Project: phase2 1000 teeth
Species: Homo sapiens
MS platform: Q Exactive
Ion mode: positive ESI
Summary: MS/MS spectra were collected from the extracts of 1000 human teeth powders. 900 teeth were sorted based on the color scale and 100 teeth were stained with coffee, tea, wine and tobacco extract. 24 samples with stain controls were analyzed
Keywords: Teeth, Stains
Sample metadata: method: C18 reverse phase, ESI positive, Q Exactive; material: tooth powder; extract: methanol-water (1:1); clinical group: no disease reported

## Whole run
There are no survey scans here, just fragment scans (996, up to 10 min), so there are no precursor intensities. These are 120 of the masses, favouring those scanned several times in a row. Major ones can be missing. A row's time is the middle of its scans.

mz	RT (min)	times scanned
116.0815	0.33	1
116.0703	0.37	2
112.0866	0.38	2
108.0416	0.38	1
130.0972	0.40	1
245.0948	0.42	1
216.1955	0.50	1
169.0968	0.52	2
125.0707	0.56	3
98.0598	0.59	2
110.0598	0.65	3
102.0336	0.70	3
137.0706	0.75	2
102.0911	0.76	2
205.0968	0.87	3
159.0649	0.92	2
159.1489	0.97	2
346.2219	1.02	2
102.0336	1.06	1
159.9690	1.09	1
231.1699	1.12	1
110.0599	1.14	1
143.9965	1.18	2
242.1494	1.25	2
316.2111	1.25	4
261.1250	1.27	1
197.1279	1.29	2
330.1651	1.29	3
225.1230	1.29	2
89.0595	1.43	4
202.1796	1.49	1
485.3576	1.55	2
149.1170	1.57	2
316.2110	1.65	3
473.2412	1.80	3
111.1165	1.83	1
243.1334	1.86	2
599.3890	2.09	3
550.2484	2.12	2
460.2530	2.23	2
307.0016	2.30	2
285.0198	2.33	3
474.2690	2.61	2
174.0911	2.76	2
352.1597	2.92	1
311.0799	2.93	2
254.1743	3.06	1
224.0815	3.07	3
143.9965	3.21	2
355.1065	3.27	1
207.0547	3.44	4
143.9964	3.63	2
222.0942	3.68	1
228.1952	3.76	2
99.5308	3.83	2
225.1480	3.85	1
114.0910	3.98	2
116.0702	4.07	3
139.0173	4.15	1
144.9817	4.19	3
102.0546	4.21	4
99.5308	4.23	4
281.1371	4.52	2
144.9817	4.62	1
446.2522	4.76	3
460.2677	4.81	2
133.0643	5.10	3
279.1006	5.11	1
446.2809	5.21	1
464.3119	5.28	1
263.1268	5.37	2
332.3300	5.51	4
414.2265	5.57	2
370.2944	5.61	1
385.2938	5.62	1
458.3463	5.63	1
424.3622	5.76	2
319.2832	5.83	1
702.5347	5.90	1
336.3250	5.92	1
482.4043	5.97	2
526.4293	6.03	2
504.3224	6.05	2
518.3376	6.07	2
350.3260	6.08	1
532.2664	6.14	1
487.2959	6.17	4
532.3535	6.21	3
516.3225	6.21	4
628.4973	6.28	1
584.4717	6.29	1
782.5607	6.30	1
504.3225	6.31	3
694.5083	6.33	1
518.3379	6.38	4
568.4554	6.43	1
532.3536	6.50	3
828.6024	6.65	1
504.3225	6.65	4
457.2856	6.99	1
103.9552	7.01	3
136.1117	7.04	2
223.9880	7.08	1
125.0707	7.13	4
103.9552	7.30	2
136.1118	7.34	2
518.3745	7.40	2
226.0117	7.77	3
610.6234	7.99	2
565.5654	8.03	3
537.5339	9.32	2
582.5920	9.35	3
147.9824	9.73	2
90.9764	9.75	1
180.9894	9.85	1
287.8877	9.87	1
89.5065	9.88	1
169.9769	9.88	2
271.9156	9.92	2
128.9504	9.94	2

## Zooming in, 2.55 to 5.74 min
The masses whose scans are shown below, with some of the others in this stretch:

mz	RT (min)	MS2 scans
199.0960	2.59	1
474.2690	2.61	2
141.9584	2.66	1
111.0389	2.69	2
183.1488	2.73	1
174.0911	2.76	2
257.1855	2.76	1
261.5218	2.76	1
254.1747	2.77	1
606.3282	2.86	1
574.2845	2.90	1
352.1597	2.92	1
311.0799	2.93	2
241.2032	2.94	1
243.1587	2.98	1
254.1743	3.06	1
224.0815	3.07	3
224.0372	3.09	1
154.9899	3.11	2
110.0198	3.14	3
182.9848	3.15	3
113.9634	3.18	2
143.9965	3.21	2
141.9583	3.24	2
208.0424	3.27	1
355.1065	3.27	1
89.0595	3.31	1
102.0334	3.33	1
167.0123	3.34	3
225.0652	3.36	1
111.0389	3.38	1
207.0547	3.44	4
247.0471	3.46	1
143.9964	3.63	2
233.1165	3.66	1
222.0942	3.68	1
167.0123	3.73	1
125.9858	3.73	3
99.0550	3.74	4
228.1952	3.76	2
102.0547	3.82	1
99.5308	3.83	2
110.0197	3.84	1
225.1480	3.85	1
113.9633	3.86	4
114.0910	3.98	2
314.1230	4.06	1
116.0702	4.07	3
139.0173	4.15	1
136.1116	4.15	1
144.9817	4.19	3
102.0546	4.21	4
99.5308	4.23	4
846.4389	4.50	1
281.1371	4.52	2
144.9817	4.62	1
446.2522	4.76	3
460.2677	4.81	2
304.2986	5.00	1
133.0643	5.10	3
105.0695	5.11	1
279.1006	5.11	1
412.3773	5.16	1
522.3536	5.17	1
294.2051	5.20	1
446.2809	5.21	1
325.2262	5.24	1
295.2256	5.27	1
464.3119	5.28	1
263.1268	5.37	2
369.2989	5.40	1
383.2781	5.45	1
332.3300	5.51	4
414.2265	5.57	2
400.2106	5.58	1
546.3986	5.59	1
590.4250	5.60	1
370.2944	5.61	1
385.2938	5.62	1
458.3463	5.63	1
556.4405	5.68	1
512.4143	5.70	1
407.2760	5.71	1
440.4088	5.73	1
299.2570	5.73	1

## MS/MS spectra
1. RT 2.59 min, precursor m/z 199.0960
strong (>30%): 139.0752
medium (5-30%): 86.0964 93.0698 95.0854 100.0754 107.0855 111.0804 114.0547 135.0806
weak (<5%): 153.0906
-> Mass differences fit C2H4O2 to 139.0752. Low-mass fragments fit 135.0806 C9H11O+, 111.0804 C7H11O+, 107.0855 C8H11+, 95.0854 C7H11+, 93.0698 C7H9+.

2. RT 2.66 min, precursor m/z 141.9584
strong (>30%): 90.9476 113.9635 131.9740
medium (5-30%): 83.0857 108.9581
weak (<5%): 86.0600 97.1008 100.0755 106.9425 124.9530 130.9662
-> Reads as inorganic or metal-containing ion.

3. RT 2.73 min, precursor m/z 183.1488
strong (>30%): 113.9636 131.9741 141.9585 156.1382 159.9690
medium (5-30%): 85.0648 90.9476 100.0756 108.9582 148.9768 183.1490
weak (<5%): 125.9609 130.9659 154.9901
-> The ion is C10H19N2O+. This scan alone may not settle the call. Some main peaks are unassigned, so the spectrum may be mixed.

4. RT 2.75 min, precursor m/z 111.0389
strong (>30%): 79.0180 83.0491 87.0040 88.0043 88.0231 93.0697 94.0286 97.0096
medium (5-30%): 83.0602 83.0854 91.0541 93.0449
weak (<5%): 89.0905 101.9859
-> Unknown.

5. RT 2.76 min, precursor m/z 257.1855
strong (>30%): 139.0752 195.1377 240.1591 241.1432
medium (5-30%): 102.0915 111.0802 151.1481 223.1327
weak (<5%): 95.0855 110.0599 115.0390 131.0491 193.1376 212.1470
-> Likely formula C13H21NO3 ([M+NH4]+, ion C13H25N2O3+).
Peak formulas, by exact mass:
240.1591 = C13H22NO3+ loss of NH3
195.1377 = C12H19O2+ loss of CH6N2O
151.1481 = C11H19+
139.0752 = C8H11O2+
115.0390 = C5H7O3+
111.0802 = C7H11O+
102.0915 = C5H12NO+

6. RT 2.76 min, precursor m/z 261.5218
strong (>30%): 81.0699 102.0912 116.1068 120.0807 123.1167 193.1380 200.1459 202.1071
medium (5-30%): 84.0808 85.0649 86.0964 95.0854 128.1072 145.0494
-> Not annotated.

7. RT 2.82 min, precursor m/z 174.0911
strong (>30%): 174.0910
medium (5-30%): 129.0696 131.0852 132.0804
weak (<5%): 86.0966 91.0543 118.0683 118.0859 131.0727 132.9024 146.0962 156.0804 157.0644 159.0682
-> Likely formula C11H11NO ([M+H]+, ion C11H12NO+).
Peak formulas, by exact mass:
174.0910 = precursor
157.0644 = C11H9O+ loss of NH3
156.0804 = C11H10N+ loss of H2O
146.0962 = C10H12N+ loss of CO
132.0804 = C9H10N+ loss of C2H2O
131.0852 = C10H11+ loss of HNCO
129.0696 = C10H9+ loss of CH3NO
91.0543 = C7H7+ loss of C4H5NO

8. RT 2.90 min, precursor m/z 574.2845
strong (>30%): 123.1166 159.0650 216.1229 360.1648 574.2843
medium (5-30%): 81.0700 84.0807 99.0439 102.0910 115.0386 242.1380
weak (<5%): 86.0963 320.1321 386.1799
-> Ion formula probably C27H44NO12+.
Peak formulas, by exact mass:
574.2843 = precursor
386.1799 = C18H28NO8+
360.1648 = C16H26NO8+
320.1321 = C13H22NO8+
242.1380 = C12H20NO4+
216.1229 = C10H18NO4+
159.0650 = C7H11O4+
123.1166 = C9H15+
115.0386 = C5H7O3+
102.0910 = C5H12NO+
99.0439 = C5H7O2+
86.0963 = C5H12N+
84.0807 = C5H10N+
81.0700 = C6H9+

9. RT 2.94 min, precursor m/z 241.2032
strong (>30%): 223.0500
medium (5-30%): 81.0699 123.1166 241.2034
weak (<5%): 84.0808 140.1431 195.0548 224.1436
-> No confident match or formula.

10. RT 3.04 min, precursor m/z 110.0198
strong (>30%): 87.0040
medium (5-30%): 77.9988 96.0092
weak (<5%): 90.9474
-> Reads as inorganic or metal-containing ion.

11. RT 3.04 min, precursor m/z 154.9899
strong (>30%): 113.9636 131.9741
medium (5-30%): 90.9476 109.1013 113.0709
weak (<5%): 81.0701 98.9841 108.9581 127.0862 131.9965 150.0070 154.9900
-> Reads as inorganic or metal-containing ion.

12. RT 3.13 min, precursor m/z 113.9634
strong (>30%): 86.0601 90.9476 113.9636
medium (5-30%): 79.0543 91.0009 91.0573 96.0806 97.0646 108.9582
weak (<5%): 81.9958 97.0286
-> Unknown.

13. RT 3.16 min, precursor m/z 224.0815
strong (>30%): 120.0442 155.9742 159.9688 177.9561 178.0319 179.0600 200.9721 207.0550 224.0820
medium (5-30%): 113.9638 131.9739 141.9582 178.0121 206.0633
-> The ion is C13H10N3O+. This scan alone may not settle the call.

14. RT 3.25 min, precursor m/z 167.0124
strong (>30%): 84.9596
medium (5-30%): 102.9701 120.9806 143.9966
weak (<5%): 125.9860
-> Reads as inorganic or metal-containing ion.

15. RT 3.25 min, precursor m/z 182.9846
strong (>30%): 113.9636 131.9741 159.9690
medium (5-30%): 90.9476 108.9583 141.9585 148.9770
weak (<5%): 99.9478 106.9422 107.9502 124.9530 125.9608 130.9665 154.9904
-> Reads as inorganic or metal-containing ion.

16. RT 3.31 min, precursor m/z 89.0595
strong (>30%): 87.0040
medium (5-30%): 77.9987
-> Ion formula probably C4H9O2+. Possibly formed in the source.

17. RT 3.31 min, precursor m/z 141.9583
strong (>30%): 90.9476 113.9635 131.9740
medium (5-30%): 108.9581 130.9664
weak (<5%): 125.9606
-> Reads as inorganic or metal-containing ion.

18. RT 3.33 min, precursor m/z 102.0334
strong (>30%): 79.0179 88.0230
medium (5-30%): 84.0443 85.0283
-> Unknown.

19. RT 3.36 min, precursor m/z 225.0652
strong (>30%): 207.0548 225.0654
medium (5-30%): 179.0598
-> [M+H]+ of C13H8N2O2, probably phenazine-1-carboxylic acid, O=C(O)c1cccc2nc3ccccc3nc12.
Peak formulas, by exact mass:
225.0654 = precursor
207.0548 = C13H7N2O+ loss of H2O
179.0598 = C12H7N2+ loss of CH2O2
Ranked candidates for C13H8N2O2 [M+H]+:
phenazine-1-carboxylic acid, O=C(O)c1cccc2nc3ccccc3nc12 90%
none of these 10%

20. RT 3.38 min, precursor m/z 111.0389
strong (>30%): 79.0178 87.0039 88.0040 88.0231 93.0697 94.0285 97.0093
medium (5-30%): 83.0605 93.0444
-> No annotation.

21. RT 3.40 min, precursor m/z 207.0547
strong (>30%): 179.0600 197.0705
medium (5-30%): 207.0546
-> [M+H-H2O]+ of C13H8N2O2, probably phenazine-1-carboxylic acid, O=C(O)c1cccc2nc3ccccc3nc12.
Peak formulas, by exact mass:
207.0546 = precursor
179.0600 = C12H7N2+ loss of CO
Ranked candidates for C13H8N2O2 [M+H-H2O]+:
phenazine-1-carboxylic acid, O=C(O)c1cccc2nc3ccccc3nc12 80%
none of these 20%

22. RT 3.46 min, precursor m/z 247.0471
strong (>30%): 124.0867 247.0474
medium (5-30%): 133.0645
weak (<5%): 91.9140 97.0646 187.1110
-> The ion is C13H8N2NaO2+. Another ion of the same compound would help confirm this.

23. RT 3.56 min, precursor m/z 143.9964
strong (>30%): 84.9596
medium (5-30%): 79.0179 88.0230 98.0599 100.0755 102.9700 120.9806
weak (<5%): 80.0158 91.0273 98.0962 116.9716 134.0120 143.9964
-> Reads as calcium adduct ion (CaC3H6NO3+).

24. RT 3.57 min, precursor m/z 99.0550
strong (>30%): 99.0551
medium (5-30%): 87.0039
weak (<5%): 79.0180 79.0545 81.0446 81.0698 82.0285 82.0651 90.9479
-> Ion formula probably C4H7N2O+.

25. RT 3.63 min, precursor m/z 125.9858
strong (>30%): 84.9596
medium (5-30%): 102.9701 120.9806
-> Reads as calcium adduct ion (CaC3H4NO2+).

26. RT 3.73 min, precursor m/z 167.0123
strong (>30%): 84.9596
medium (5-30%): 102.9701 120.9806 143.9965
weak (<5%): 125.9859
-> Reads as inorganic or metal-containing ion.

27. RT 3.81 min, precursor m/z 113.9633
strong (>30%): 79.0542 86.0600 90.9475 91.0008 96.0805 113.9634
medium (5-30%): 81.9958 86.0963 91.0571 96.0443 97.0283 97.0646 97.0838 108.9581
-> Not annotated.

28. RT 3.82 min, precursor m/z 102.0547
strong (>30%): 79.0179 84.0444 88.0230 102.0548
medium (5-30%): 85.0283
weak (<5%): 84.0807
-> Likely formula C4H7NO2 ([M+H]+, ion C4H8NO2+).

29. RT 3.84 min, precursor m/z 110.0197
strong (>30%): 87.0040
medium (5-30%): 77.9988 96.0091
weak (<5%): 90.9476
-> Reads as inorganic or metal-containing ion. This scan alone may not settle the call.

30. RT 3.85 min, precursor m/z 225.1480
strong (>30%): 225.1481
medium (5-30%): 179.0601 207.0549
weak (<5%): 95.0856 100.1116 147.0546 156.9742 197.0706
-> The ion is C13H21O3+. This scan alone may not settle the call.

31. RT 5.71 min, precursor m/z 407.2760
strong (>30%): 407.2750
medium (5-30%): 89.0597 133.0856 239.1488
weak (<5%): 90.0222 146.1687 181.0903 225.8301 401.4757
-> Ion formula probably C22H40NaO5+. Another ion of the same compound would help confirm this.

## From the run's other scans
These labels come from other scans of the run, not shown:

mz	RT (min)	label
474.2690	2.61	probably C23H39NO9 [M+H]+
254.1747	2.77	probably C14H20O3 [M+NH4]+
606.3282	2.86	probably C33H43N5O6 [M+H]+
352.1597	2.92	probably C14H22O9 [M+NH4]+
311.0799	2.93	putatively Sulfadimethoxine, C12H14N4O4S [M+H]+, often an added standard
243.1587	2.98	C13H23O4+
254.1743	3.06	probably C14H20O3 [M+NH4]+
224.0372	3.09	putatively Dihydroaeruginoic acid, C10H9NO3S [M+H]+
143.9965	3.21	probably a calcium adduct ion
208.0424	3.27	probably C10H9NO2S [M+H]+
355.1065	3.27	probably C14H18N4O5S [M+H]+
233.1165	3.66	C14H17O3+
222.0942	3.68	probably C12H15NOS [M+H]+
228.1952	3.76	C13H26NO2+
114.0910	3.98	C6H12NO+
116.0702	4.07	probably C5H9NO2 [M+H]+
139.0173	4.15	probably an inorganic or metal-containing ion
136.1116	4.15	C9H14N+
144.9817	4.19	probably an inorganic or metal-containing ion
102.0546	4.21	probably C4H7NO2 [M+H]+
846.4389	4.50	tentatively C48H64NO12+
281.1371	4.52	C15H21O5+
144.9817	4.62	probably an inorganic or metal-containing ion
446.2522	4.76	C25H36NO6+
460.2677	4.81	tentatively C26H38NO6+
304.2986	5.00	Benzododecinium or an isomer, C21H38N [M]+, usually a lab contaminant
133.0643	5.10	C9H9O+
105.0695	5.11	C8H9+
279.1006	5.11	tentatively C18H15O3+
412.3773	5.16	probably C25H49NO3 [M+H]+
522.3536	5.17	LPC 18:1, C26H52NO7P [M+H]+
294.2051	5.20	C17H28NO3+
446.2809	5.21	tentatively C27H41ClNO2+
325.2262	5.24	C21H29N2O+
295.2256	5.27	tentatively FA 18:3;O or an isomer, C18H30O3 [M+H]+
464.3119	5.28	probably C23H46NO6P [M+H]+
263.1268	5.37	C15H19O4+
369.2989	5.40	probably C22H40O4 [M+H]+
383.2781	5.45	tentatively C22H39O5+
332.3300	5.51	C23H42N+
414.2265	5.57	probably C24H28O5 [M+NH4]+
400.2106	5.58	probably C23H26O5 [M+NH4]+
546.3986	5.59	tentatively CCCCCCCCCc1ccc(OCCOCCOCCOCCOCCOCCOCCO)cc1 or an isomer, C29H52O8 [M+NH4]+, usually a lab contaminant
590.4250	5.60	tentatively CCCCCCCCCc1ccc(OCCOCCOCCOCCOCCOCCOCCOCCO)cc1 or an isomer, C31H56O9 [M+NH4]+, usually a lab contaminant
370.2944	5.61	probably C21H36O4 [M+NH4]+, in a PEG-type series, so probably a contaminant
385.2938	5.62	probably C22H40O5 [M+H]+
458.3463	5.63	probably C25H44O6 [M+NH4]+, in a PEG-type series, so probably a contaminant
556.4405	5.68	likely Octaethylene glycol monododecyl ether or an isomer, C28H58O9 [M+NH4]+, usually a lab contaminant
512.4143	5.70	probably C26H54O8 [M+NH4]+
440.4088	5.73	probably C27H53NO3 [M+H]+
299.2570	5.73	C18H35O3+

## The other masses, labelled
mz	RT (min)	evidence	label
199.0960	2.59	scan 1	unknown
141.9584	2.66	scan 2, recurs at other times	probably an inorganic or metal-containing ion (perhaps background, or a peak's tail)
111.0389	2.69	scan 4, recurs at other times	unknown (perhaps background, or a peak's tail)
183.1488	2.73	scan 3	probably C10H19N2O+ (the spectrum may be mixed)
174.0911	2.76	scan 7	probably C11H11NO [M+H]+
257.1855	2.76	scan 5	probably C13H21NO3 [M+NH4]+
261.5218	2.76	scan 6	unknown
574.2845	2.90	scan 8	tentatively C27H44NO12+
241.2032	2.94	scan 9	unknown
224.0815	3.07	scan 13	probably C13H10N3O+
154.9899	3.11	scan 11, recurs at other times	probably an inorganic or metal-containing ion (perhaps background, or a peak's tail)
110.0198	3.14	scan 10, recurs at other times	probably an inorganic or metal-containing ion (perhaps background, or a peak's tail)
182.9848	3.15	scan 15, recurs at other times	probably an inorganic or metal-containing ion (perhaps background, or a peak's tail)
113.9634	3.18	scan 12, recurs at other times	unknown (perhaps background, or a peak's tail)
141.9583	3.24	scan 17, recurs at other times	probably an inorganic or metal-containing ion (perhaps background, or a peak's tail)
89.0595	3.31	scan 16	tentatively C4H9O2+
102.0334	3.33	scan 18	unknown
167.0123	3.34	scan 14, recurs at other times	probably an inorganic or metal-containing ion (perhaps background, or a peak's tail)
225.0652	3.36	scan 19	likely phenazine-1-carboxylic acid, C13H8N2O2 [M+H]+
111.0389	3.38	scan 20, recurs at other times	unknown (perhaps background, or a peak's tail)
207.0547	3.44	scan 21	likely phenazine-1-carboxylic acid, C13H8N2O2 [M+H-H2O]+
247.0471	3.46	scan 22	probably C13H8N2NaO2+
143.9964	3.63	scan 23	probably a calcium adduct ion
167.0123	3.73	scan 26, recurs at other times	probably an inorganic or metal-containing ion (perhaps background, or a peak's tail)
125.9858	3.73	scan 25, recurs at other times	probably a calcium adduct ion (perhaps background, or a peak's tail)
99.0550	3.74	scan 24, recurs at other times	tentatively C4H7N2O+ (perhaps background, or a peak's tail)
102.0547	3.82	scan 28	probably C4H7NO2 [M+H]+
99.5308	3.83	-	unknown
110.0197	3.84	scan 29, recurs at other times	probably an inorganic or metal-containing ion (perhaps background, or a peak's tail)
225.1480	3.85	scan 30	probably C13H21O3+
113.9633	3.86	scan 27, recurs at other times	unknown (perhaps background, or a peak's tail)
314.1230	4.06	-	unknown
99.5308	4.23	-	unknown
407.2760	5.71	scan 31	tentatively C22H40NaO5+